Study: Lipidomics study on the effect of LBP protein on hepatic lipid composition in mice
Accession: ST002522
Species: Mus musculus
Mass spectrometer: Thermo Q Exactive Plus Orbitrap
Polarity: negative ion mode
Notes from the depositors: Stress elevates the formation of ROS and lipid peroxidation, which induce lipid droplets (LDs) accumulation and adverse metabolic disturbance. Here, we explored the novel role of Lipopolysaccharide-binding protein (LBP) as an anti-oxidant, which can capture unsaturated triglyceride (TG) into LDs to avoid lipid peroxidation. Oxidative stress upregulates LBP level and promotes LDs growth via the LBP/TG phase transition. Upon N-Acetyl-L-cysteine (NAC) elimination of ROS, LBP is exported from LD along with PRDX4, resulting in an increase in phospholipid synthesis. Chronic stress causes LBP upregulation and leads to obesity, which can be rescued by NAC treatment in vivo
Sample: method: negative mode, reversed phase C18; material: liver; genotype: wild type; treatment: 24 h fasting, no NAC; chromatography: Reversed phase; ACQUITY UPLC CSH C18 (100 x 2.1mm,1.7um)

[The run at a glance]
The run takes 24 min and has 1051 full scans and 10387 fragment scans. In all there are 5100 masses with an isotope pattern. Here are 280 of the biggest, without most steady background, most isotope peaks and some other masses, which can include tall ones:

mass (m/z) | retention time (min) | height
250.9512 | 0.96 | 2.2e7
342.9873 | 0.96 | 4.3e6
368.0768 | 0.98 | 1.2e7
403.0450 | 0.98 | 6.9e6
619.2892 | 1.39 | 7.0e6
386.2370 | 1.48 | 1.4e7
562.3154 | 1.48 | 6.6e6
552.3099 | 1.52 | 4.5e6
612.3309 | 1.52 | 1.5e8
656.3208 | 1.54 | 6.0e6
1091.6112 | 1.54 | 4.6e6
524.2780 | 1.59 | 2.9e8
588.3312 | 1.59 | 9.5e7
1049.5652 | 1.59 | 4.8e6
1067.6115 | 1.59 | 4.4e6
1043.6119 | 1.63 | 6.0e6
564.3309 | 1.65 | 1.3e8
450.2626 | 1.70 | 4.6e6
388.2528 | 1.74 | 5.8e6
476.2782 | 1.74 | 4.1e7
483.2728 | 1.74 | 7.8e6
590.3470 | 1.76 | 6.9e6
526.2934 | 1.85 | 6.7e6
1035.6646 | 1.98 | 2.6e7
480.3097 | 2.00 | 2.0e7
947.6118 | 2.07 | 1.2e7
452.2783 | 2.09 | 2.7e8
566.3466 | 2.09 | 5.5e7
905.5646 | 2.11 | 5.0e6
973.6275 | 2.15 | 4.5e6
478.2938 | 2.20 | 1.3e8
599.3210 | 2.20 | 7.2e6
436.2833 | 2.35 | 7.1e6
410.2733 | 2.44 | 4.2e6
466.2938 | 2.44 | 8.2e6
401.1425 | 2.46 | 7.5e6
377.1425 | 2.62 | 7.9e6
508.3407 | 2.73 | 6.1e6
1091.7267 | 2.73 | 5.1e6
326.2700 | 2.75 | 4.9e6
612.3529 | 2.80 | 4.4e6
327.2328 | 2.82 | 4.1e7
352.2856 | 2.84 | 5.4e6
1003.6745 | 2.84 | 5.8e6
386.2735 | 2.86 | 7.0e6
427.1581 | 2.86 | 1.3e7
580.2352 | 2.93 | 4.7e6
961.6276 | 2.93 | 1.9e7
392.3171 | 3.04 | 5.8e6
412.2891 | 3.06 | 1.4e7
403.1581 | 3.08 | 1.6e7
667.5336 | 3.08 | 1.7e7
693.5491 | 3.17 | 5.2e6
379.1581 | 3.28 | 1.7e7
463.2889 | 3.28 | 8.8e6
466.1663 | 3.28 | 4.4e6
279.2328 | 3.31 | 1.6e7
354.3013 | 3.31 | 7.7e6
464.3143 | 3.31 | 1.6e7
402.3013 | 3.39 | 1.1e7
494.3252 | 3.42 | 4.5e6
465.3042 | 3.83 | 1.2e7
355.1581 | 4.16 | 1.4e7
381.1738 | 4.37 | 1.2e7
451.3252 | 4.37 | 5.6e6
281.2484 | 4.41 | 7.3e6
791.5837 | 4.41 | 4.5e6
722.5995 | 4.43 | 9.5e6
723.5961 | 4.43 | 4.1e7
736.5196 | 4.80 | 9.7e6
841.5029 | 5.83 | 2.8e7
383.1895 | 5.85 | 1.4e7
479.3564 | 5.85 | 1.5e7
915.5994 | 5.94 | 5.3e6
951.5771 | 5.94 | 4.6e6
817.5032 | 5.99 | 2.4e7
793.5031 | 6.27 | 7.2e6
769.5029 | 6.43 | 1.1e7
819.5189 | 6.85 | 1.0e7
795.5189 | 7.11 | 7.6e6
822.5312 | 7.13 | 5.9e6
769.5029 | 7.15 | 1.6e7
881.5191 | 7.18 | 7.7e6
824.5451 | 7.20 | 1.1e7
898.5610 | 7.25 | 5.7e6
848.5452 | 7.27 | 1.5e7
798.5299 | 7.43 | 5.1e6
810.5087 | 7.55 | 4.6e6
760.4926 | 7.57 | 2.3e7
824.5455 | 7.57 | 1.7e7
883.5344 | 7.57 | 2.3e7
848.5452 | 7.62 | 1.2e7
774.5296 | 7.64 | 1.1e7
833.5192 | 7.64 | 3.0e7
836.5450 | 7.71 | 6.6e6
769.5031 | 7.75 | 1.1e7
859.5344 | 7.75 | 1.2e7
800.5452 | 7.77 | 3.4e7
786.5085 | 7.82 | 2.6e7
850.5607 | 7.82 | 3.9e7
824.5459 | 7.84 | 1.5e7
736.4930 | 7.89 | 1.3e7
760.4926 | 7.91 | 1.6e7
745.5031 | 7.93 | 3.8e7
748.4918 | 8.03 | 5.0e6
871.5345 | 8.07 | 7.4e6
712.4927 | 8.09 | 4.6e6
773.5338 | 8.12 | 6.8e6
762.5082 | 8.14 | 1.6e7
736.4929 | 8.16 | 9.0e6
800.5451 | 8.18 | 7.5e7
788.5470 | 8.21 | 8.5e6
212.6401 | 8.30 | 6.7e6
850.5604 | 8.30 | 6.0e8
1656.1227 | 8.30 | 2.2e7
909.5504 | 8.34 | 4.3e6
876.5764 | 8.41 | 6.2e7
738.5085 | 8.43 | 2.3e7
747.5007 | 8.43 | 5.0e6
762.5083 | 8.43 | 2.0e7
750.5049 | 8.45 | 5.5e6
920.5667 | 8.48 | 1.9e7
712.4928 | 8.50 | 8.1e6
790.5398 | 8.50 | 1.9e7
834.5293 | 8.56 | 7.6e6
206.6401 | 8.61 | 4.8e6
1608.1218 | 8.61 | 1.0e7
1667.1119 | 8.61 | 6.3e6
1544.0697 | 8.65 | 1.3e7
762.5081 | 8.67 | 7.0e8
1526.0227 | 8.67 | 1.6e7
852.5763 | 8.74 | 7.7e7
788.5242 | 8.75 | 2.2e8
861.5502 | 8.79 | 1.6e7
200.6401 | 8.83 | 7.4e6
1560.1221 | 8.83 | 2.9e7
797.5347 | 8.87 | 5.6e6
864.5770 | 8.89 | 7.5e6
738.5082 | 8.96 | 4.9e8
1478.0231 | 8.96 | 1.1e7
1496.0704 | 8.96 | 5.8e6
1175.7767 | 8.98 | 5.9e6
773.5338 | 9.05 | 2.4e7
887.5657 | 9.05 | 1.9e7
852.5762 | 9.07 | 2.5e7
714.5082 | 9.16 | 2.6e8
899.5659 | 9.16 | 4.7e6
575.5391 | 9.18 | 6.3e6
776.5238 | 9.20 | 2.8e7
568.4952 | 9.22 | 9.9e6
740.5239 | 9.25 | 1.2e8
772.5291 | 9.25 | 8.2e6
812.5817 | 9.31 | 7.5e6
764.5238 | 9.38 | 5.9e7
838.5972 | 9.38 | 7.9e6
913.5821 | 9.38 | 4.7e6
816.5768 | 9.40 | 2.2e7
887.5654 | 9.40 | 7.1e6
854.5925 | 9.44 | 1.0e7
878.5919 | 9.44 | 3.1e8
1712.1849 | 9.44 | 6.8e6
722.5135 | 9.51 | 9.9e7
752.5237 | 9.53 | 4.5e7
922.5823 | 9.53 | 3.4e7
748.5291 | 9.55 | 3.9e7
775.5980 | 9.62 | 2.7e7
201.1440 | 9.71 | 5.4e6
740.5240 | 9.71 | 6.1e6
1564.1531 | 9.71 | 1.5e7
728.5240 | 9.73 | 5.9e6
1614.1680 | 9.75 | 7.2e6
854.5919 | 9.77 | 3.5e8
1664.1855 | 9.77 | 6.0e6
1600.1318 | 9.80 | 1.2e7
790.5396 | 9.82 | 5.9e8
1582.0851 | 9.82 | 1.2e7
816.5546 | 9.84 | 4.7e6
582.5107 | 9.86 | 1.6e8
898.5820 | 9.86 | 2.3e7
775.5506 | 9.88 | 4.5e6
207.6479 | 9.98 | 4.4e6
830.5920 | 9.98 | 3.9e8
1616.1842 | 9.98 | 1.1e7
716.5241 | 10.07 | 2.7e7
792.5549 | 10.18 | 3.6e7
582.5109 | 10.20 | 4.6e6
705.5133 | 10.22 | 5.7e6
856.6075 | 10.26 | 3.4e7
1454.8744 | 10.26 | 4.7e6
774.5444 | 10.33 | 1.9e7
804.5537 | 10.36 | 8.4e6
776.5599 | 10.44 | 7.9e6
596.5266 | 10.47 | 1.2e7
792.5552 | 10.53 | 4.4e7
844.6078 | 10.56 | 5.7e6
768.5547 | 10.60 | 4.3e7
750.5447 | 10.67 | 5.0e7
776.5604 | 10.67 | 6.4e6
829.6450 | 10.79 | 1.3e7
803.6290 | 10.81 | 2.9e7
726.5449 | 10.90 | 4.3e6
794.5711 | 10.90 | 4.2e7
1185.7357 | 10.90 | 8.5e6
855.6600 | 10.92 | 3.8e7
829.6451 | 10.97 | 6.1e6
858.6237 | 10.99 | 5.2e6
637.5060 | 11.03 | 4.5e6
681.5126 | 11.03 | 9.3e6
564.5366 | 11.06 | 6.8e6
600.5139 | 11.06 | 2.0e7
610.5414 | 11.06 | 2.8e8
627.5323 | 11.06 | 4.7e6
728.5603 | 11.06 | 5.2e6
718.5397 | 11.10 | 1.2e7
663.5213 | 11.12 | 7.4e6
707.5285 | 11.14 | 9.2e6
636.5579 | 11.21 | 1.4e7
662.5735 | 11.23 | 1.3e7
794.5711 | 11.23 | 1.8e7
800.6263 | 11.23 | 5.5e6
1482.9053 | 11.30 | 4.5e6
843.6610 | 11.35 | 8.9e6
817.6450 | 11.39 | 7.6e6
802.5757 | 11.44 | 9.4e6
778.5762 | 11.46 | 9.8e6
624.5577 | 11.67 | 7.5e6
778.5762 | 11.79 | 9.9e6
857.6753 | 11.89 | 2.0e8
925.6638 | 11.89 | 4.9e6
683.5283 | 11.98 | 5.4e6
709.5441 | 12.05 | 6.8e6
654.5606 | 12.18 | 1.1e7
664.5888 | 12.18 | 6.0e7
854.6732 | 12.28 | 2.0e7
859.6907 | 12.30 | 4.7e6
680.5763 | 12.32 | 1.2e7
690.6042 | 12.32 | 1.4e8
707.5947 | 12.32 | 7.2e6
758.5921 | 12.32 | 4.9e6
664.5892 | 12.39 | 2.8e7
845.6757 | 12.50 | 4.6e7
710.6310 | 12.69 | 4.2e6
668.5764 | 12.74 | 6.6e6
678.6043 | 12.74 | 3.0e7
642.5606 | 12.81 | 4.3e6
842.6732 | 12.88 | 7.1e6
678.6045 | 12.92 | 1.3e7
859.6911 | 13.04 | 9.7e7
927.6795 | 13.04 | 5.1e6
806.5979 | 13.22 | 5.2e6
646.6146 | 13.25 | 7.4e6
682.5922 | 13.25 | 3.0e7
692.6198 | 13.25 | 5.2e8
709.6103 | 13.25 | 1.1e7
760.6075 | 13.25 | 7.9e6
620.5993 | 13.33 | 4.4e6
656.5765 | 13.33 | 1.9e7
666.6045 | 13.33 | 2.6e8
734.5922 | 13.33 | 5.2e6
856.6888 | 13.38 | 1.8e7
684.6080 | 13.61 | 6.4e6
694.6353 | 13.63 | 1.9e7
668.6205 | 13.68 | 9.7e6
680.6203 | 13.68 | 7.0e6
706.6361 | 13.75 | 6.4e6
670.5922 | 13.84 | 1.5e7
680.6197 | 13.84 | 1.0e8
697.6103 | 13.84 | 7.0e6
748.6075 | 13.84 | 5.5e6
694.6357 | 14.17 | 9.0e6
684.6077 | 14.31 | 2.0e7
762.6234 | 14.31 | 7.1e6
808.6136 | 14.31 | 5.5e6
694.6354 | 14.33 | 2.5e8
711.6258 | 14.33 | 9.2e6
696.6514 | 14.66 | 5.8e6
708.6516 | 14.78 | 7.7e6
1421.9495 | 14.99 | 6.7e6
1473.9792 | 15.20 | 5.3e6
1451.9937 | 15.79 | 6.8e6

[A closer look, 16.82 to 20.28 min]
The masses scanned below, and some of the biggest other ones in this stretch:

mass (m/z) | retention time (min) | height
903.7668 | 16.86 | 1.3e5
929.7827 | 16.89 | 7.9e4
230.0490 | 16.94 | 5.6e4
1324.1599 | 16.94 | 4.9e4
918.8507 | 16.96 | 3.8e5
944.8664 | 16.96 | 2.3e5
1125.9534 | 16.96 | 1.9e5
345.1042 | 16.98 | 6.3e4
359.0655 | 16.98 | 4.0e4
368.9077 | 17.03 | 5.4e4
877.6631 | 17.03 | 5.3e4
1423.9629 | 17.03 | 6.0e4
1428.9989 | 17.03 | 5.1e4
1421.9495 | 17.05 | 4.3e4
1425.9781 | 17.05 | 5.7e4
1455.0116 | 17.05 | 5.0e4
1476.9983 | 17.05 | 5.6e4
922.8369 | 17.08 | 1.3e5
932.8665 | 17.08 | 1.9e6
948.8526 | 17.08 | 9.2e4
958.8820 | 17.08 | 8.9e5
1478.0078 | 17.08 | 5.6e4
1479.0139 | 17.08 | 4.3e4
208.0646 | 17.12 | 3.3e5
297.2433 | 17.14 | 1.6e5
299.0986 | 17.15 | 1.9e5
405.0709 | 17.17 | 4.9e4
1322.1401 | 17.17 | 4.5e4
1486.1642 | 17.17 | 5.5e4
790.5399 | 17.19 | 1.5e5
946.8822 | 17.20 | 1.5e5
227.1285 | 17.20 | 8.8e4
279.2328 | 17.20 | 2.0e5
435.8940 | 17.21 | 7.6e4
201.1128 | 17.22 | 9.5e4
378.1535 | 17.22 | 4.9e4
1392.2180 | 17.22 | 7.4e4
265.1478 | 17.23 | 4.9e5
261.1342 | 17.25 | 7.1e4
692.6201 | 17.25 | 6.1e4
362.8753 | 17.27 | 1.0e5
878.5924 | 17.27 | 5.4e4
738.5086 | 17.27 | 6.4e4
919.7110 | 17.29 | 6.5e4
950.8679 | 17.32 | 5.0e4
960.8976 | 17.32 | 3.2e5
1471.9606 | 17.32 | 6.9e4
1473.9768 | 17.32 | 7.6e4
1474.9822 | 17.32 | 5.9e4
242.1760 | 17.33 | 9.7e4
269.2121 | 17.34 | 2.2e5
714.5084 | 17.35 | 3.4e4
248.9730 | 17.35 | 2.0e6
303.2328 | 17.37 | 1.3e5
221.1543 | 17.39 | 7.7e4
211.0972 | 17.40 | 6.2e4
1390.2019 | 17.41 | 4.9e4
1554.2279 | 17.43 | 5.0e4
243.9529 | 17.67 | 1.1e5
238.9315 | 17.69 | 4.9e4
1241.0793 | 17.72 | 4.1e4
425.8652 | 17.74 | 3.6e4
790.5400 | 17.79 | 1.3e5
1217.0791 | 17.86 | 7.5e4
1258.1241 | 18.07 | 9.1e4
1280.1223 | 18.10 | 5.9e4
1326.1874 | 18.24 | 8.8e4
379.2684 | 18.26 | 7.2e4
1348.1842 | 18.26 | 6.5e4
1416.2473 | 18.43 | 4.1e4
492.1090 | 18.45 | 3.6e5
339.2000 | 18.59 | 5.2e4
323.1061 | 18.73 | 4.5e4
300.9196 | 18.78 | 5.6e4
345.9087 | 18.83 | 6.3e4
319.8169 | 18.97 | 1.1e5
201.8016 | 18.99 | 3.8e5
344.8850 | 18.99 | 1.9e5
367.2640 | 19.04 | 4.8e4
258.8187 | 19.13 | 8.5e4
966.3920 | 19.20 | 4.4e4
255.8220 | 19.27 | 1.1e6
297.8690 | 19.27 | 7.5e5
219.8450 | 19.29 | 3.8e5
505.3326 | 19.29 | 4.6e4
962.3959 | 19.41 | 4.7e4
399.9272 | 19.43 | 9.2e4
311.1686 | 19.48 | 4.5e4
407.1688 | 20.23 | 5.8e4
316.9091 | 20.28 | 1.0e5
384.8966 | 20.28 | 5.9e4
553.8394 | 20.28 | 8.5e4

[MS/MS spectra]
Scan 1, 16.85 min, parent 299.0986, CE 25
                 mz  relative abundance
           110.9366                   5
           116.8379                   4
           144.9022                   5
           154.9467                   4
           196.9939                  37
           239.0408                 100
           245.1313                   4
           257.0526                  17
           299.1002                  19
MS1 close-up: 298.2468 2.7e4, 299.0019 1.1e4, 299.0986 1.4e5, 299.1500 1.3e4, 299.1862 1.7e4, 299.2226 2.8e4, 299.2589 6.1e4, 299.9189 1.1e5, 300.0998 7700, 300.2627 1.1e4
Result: Tentative formulas, best first: C14H20ClN2OS-, score 0.16. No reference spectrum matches. The spectrum may be mixed.

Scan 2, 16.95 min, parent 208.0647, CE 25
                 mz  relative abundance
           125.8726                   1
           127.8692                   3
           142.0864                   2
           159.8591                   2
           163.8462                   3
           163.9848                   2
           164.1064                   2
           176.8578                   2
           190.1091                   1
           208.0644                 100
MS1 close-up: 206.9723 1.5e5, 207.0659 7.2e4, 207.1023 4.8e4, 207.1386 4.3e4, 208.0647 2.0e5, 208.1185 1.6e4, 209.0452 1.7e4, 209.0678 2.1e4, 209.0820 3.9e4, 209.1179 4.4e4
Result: Likely inorganic or metal-containing ion. This scan alone may not settle the call. (p = 0.78)

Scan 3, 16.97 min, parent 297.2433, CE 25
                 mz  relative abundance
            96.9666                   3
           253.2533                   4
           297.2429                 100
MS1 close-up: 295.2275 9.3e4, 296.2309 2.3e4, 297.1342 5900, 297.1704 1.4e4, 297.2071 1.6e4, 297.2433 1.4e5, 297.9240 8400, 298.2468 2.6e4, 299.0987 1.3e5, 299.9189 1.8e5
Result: Best ion formula, uncertain: C18H33O3-. This scan alone may not settle the call. (p = 0.75).
Annotated peaks:
297.2429 = precursor
253.2533 = C17H33O- (CO2 lost)

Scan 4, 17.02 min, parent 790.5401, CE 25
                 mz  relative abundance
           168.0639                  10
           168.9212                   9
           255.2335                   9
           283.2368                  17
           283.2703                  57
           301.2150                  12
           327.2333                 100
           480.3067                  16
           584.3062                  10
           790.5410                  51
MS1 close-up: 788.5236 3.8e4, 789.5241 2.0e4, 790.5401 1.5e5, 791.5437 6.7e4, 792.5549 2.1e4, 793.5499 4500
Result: C45H77NO8P-; most likely C45H78NO8P as [M-H]-. No structure assigned.

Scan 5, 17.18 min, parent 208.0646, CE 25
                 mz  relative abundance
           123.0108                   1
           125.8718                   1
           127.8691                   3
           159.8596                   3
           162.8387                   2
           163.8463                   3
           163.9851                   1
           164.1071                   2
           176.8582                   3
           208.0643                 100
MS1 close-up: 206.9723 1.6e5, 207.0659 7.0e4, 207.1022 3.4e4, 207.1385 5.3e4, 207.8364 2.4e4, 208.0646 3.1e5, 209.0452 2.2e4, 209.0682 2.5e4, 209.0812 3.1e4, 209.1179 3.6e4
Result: Likely inorganic or metal-containing ion. (p = 0.80)

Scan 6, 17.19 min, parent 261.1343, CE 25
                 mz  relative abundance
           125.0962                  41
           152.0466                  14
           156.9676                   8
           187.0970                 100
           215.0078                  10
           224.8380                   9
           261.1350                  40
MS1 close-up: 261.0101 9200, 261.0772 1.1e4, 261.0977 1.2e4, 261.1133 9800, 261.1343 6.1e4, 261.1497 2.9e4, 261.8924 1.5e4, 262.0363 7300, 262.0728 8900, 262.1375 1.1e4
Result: Best ion formula, uncertain: C12H21O6-. (p = 0.85) The spectrum may be mixed.
Annotated peaks:
261.1350 = precursor
187.0970 = C9H15O4- (C3H6O2 lost)
125.0962 = C8H13O- (C4H8O5 lost)

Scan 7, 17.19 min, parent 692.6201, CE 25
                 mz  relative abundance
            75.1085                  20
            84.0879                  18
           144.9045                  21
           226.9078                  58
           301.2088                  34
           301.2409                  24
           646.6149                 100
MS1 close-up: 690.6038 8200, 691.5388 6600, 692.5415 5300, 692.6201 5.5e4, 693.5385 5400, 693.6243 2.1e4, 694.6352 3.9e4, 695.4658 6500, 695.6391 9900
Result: Best ion formula, uncertain: C43H82NO5-. Some main peaks are unassigned, so the spectrum may be mixed.

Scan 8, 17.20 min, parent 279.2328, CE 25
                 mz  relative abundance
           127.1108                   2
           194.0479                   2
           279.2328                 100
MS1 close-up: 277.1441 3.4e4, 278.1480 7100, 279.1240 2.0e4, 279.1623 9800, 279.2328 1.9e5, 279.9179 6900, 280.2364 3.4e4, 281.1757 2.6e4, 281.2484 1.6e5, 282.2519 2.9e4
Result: Best ion formula, uncertain: C18H31O2-. This scan alone may not settle the call.

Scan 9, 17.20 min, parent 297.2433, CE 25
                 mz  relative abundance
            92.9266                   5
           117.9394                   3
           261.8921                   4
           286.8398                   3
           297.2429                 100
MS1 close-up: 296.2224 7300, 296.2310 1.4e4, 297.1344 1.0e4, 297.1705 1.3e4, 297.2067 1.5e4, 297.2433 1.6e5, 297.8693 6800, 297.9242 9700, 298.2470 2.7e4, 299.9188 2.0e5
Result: Best ion formula, uncertain: C18H33O3-.

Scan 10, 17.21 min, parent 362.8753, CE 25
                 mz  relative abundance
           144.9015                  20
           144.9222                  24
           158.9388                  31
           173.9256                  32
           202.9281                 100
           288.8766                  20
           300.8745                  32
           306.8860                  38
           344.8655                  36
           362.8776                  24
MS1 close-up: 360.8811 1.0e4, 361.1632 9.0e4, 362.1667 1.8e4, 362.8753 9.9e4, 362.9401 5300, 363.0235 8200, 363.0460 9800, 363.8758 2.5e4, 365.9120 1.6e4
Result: Likely inorganic or metal-containing ion. (p = 0.80)

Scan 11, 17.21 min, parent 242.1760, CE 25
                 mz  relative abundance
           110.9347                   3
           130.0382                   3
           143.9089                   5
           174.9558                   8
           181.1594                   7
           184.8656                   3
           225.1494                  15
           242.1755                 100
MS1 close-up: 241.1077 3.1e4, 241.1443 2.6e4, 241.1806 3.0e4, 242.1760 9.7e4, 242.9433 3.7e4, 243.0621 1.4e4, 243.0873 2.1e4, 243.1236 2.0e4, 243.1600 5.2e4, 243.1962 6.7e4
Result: Best ion formula, uncertain: C13H24NO3-. This scan alone may not settle the call.

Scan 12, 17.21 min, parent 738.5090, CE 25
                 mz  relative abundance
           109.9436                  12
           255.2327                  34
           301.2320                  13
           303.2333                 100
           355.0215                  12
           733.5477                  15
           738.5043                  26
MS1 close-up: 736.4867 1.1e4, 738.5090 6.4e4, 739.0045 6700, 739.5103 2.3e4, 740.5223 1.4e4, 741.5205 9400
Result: C41H73NO8P-; most likely C41H74NO8P as [M-H]-. No structure assigned. (p = 0.89). Likely class: Glycerophospholipids.
Annotated peaks:
738.5043 = precursor
303.2333 = C20H31O2-
255.2327 = C16H31O2-

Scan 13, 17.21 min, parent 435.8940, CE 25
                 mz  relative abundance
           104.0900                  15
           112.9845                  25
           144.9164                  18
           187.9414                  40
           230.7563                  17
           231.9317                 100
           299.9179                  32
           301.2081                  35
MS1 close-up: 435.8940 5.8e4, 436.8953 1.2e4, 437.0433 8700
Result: Likely inorganic or metal-containing ion. (p = 0.80)

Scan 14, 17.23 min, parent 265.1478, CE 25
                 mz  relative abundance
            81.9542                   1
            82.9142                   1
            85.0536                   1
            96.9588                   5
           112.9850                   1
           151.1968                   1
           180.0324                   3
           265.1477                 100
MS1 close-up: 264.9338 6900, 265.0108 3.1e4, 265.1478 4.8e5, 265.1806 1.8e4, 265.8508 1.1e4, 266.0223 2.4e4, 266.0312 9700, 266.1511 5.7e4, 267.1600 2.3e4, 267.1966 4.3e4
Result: Best ion formula, uncertain: C12H25O4S-. This scan alone may not settle the call.

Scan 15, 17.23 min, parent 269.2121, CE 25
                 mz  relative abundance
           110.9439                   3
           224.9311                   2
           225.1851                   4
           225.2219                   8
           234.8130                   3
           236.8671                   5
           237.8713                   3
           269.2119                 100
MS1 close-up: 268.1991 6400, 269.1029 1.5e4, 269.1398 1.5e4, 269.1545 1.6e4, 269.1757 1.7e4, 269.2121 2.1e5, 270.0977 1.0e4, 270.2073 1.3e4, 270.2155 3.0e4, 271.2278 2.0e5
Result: Best ion formula, uncertain: C16H29O3-.

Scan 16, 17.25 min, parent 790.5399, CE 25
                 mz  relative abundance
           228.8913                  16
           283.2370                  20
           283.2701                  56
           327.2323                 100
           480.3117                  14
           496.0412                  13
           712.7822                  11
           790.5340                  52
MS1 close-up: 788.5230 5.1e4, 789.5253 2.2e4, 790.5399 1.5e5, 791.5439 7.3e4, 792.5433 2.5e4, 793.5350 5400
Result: Composition C45H77NO8P-; not identified further. This scan alone may not settle the call.

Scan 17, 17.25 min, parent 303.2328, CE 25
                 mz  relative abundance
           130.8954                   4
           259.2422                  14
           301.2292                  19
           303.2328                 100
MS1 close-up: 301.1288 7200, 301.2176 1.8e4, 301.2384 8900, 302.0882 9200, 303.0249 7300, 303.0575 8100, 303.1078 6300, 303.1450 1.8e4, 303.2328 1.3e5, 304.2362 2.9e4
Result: Best ion formula, uncertain: C20H31O2-. May be an in-source fragment.

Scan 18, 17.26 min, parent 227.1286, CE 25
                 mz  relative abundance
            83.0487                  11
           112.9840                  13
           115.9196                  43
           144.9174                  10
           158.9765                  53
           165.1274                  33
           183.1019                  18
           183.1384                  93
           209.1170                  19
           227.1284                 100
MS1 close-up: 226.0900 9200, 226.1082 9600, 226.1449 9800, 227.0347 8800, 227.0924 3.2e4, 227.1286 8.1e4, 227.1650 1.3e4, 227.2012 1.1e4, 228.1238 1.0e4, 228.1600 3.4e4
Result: Composition C12H19O4-; not identified further. This scan alone may not settle the call. The spectrum may be mixed.

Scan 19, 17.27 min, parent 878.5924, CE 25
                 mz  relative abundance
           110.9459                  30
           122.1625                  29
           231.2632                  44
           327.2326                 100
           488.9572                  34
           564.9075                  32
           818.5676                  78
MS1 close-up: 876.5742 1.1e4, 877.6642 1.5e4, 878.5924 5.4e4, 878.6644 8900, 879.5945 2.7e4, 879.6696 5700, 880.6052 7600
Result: Best ion formula, uncertain: C49H85NO10P-. (p = 0.86).
Annotated peaks:
818.5676 = C47H81NO8P- (C2H4O2 lost)
327.2326 = C22H31O2-

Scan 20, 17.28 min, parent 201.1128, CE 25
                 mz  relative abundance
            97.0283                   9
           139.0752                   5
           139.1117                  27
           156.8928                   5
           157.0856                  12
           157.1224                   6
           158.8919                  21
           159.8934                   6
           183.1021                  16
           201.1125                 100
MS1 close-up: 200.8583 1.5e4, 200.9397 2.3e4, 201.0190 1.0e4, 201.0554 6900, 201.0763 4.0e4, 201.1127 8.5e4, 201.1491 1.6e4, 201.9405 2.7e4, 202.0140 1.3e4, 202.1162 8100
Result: Best ion formula, uncertain: C10H17O4-. The call may need more than this one scan. The spectrum may be mixed.

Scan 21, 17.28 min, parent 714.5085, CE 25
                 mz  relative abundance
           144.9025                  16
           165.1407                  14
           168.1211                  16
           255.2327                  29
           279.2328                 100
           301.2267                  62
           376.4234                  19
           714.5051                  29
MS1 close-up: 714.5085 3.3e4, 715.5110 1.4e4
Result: A weak lead: PE 34:2, C39H74NO8P, [M-H]-. (p = 0.69).
Annotated peaks:
714.5051 = precursor
279.2328 = C18H31O2-
255.2327 = C16H31O2-

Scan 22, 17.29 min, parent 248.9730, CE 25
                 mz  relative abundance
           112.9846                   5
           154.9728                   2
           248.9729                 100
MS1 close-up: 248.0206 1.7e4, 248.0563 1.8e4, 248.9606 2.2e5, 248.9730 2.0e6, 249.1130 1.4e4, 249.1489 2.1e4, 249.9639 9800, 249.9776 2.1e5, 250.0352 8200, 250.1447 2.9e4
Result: Likely inorganic or metal-containing ion. This scan alone may not settle the call. (p = 0.78)

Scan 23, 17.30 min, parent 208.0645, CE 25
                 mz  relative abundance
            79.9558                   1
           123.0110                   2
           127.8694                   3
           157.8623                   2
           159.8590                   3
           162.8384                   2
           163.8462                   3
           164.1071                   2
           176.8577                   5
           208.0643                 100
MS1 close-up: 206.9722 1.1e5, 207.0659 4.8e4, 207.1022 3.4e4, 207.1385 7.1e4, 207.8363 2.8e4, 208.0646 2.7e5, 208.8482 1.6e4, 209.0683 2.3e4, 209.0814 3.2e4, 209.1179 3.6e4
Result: Likely inorganic or metal-containing ion. (p = 0.80)

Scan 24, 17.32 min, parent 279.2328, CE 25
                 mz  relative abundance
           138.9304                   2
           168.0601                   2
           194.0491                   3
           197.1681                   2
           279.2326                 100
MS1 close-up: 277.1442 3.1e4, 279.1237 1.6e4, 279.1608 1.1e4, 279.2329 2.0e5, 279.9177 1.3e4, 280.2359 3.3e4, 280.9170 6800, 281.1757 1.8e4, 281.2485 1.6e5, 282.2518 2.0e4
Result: Best ion formula, uncertain: C18H31O2-. May be an in-source fragment.

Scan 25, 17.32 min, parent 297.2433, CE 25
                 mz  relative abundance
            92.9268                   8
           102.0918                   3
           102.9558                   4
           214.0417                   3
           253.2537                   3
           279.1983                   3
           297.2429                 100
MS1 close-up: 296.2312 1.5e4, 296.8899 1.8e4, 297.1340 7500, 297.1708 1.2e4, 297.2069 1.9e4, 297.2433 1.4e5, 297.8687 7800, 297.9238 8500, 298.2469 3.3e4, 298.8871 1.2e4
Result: Best ion formula, uncertain: C18H33O3-. This scan alone may not settle the call.

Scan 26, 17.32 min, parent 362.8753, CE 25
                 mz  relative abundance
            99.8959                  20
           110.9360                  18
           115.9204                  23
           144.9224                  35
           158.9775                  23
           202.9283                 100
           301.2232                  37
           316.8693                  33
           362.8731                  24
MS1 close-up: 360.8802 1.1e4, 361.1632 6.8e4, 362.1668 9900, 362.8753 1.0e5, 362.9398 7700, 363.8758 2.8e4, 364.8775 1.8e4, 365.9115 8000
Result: Likely inorganic or metal-containing ion. (p = 0.80)

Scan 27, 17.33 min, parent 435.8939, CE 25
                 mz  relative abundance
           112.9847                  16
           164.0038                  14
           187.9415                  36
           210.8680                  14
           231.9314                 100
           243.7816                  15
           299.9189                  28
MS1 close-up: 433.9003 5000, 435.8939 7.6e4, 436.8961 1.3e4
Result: Likely inorganic or metal-containing ion. (p = 0.80)

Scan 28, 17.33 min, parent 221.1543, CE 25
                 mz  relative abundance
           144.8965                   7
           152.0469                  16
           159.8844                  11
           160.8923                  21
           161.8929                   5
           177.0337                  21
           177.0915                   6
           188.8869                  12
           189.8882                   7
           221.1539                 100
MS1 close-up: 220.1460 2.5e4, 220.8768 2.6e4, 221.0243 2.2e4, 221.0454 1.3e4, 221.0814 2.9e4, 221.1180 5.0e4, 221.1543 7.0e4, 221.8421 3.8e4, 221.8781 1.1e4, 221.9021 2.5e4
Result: Composition C14H21O2-; not identified further. May be an in-source fragment. The spectrum may be mixed.

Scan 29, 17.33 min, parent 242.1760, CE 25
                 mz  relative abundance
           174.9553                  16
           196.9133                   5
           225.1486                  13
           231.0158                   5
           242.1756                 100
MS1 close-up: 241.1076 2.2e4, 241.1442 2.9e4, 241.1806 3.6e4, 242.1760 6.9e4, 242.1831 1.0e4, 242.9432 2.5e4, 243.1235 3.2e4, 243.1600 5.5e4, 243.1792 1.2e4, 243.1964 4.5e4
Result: Best ion formula, uncertain: C13H24NO3-. This scan alone may not settle the call.

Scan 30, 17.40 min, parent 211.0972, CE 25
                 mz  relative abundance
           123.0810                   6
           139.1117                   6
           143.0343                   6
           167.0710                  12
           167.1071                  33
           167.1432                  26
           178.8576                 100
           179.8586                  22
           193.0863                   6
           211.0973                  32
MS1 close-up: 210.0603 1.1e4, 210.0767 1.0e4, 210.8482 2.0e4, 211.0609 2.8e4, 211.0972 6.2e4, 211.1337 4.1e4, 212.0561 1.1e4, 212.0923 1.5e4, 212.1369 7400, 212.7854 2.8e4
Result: Neutral losses: CO2 to 167.1071. No formula scored well. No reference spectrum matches. The spectrum may be mixed.

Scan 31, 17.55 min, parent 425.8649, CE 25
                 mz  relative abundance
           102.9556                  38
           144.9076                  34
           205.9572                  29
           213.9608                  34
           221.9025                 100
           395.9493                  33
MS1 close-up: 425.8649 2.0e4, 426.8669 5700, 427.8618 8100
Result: Likely inorganic or metal-containing ion. (p = 0.65)

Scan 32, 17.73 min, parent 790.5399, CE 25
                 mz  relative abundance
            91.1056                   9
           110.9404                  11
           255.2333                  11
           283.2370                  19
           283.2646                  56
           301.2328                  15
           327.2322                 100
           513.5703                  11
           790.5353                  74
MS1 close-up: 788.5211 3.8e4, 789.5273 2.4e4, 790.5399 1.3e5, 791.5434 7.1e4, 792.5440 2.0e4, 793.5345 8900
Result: C45H77NO8P-; most likely C45H78NO8P as [M-H]-. No structure assigned. (p = 0.97).
Annotated peaks:
790.5353 = precursor
327.2322 = C22H31O2-
283.2646 = C18H35O2-
255.2333 = C16H31O2-

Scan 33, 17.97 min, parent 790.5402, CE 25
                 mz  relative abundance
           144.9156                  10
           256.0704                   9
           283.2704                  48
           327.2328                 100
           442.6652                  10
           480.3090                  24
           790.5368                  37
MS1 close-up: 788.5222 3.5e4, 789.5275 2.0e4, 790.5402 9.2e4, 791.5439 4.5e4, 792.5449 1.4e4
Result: C45H77NO8P-; most likely C45H78NO8P as [M-H]-. No structure assigned. (p = 0.97).
Annotated peaks:
790.5368 = precursor
480.3090 = C23H47NO7P-
327.2328 = C22H31O2-

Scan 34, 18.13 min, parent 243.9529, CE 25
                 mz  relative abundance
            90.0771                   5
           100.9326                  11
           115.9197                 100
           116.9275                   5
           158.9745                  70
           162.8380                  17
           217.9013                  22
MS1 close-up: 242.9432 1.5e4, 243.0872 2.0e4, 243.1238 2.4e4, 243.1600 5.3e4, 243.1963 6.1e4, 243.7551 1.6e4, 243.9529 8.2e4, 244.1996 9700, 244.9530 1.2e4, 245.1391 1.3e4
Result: Likely inorganic or metal-containing ion. (p = 0.80)

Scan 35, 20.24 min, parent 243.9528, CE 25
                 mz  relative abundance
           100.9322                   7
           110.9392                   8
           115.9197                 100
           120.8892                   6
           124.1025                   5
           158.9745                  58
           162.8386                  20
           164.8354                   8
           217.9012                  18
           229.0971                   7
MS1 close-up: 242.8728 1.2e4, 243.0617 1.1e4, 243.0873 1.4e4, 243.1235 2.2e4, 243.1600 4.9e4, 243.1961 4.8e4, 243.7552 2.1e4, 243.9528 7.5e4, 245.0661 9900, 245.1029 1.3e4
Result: Likely inorganic or metal-containing ion. (p = 0.80)

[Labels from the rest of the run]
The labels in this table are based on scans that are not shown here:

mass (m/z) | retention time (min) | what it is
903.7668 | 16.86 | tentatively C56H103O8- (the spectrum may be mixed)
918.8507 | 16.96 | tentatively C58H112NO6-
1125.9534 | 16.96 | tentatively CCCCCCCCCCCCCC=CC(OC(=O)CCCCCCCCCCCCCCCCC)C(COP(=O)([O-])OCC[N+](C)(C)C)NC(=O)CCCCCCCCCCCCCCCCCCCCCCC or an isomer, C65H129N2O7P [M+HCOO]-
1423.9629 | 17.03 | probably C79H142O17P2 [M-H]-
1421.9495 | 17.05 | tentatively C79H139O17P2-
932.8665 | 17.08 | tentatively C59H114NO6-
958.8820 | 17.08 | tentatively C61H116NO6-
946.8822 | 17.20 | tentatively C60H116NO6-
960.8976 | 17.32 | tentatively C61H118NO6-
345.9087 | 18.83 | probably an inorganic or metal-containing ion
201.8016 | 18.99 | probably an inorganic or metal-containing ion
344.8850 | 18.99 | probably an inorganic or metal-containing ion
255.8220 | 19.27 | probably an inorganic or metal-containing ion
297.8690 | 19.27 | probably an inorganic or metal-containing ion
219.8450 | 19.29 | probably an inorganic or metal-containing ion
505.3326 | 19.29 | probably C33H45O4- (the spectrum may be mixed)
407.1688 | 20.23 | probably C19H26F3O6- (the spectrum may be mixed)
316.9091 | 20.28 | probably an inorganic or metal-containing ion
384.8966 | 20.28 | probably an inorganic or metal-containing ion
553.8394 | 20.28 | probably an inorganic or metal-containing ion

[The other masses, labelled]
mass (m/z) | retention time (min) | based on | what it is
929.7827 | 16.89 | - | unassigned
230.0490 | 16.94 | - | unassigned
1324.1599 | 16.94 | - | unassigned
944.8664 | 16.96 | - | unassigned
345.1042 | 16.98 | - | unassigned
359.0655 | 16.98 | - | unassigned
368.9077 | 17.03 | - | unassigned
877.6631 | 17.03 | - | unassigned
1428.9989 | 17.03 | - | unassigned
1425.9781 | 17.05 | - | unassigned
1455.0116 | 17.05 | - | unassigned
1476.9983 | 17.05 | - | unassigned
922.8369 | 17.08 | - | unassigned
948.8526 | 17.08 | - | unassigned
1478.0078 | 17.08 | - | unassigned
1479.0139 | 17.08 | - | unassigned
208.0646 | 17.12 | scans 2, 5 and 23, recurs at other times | probably an inorganic or metal-containing ion (perhaps background, or a peak's tail)
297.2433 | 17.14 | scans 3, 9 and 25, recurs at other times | tentatively C18H33O3- (perhaps background, or a peak's tail)
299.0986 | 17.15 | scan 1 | unassigned
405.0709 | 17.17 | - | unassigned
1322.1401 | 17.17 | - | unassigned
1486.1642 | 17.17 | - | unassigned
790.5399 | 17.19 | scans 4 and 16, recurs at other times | probably C45H78NO8P [M-H]- (perhaps background, or a peak's tail)
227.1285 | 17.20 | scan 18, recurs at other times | probably C12H19O4- (the spectrum may be mixed) (perhaps background, or a peak's tail)
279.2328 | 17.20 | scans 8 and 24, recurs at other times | tentatively C18H31O2- (perhaps background, or a peak's tail)
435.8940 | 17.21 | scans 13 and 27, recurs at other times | probably an inorganic or metal-containing ion (perhaps background, or a peak's tail)
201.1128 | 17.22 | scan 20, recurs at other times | tentatively C10H17O4- (the spectrum may be mixed) (perhaps background, or a peak's tail)
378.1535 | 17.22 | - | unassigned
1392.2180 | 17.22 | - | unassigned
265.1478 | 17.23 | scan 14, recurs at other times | tentatively C12H25O4S- (perhaps background, or a peak's tail)
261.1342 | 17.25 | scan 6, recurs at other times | tentatively C12H21O6- (the spectrum may be mixed) (perhaps background, or a peak's tail)
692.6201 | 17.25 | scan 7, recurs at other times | tentatively C43H82NO5- (the spectrum may be mixed) (perhaps background, or a peak's tail)
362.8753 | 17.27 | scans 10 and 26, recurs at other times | probably an inorganic or metal-containing ion (perhaps background, or a peak's tail)
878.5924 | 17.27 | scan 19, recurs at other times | tentatively C49H85NO10P- (perhaps background, or a peak's tail)
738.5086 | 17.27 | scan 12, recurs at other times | probably C41H74NO8P [M-H]- (perhaps background, or a peak's tail)
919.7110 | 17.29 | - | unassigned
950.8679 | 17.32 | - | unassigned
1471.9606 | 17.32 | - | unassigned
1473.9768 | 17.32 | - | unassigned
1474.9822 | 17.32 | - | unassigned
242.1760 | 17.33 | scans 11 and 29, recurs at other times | tentatively C13H24NO3- (perhaps background, or a peak's tail)
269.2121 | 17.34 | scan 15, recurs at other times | tentatively C16H29O3- (perhaps background, or a peak's tail)
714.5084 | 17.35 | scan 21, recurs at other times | tentatively PE 34:2, C39H74NO8P [M-H]- (perhaps background, or a peak's tail)
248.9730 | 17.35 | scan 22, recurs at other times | probably an inorganic or metal-containing ion (perhaps background, or a peak's tail)
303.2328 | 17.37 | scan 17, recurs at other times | tentatively C20H31O2- (perhaps background, or a peak's tail)
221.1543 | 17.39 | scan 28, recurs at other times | probably C14H21O2- (the spectrum may be mixed) (perhaps background, or a peak's tail)
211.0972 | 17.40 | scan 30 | unassigned
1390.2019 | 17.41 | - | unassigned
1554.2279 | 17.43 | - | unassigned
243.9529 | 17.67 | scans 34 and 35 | probably an inorganic or metal-containing ion
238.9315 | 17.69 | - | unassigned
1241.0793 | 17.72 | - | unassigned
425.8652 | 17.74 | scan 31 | probably an inorganic or metal-containing ion
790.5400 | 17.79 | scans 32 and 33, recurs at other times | probably C45H78NO8P [M-H]- (perhaps background, or a peak's tail)
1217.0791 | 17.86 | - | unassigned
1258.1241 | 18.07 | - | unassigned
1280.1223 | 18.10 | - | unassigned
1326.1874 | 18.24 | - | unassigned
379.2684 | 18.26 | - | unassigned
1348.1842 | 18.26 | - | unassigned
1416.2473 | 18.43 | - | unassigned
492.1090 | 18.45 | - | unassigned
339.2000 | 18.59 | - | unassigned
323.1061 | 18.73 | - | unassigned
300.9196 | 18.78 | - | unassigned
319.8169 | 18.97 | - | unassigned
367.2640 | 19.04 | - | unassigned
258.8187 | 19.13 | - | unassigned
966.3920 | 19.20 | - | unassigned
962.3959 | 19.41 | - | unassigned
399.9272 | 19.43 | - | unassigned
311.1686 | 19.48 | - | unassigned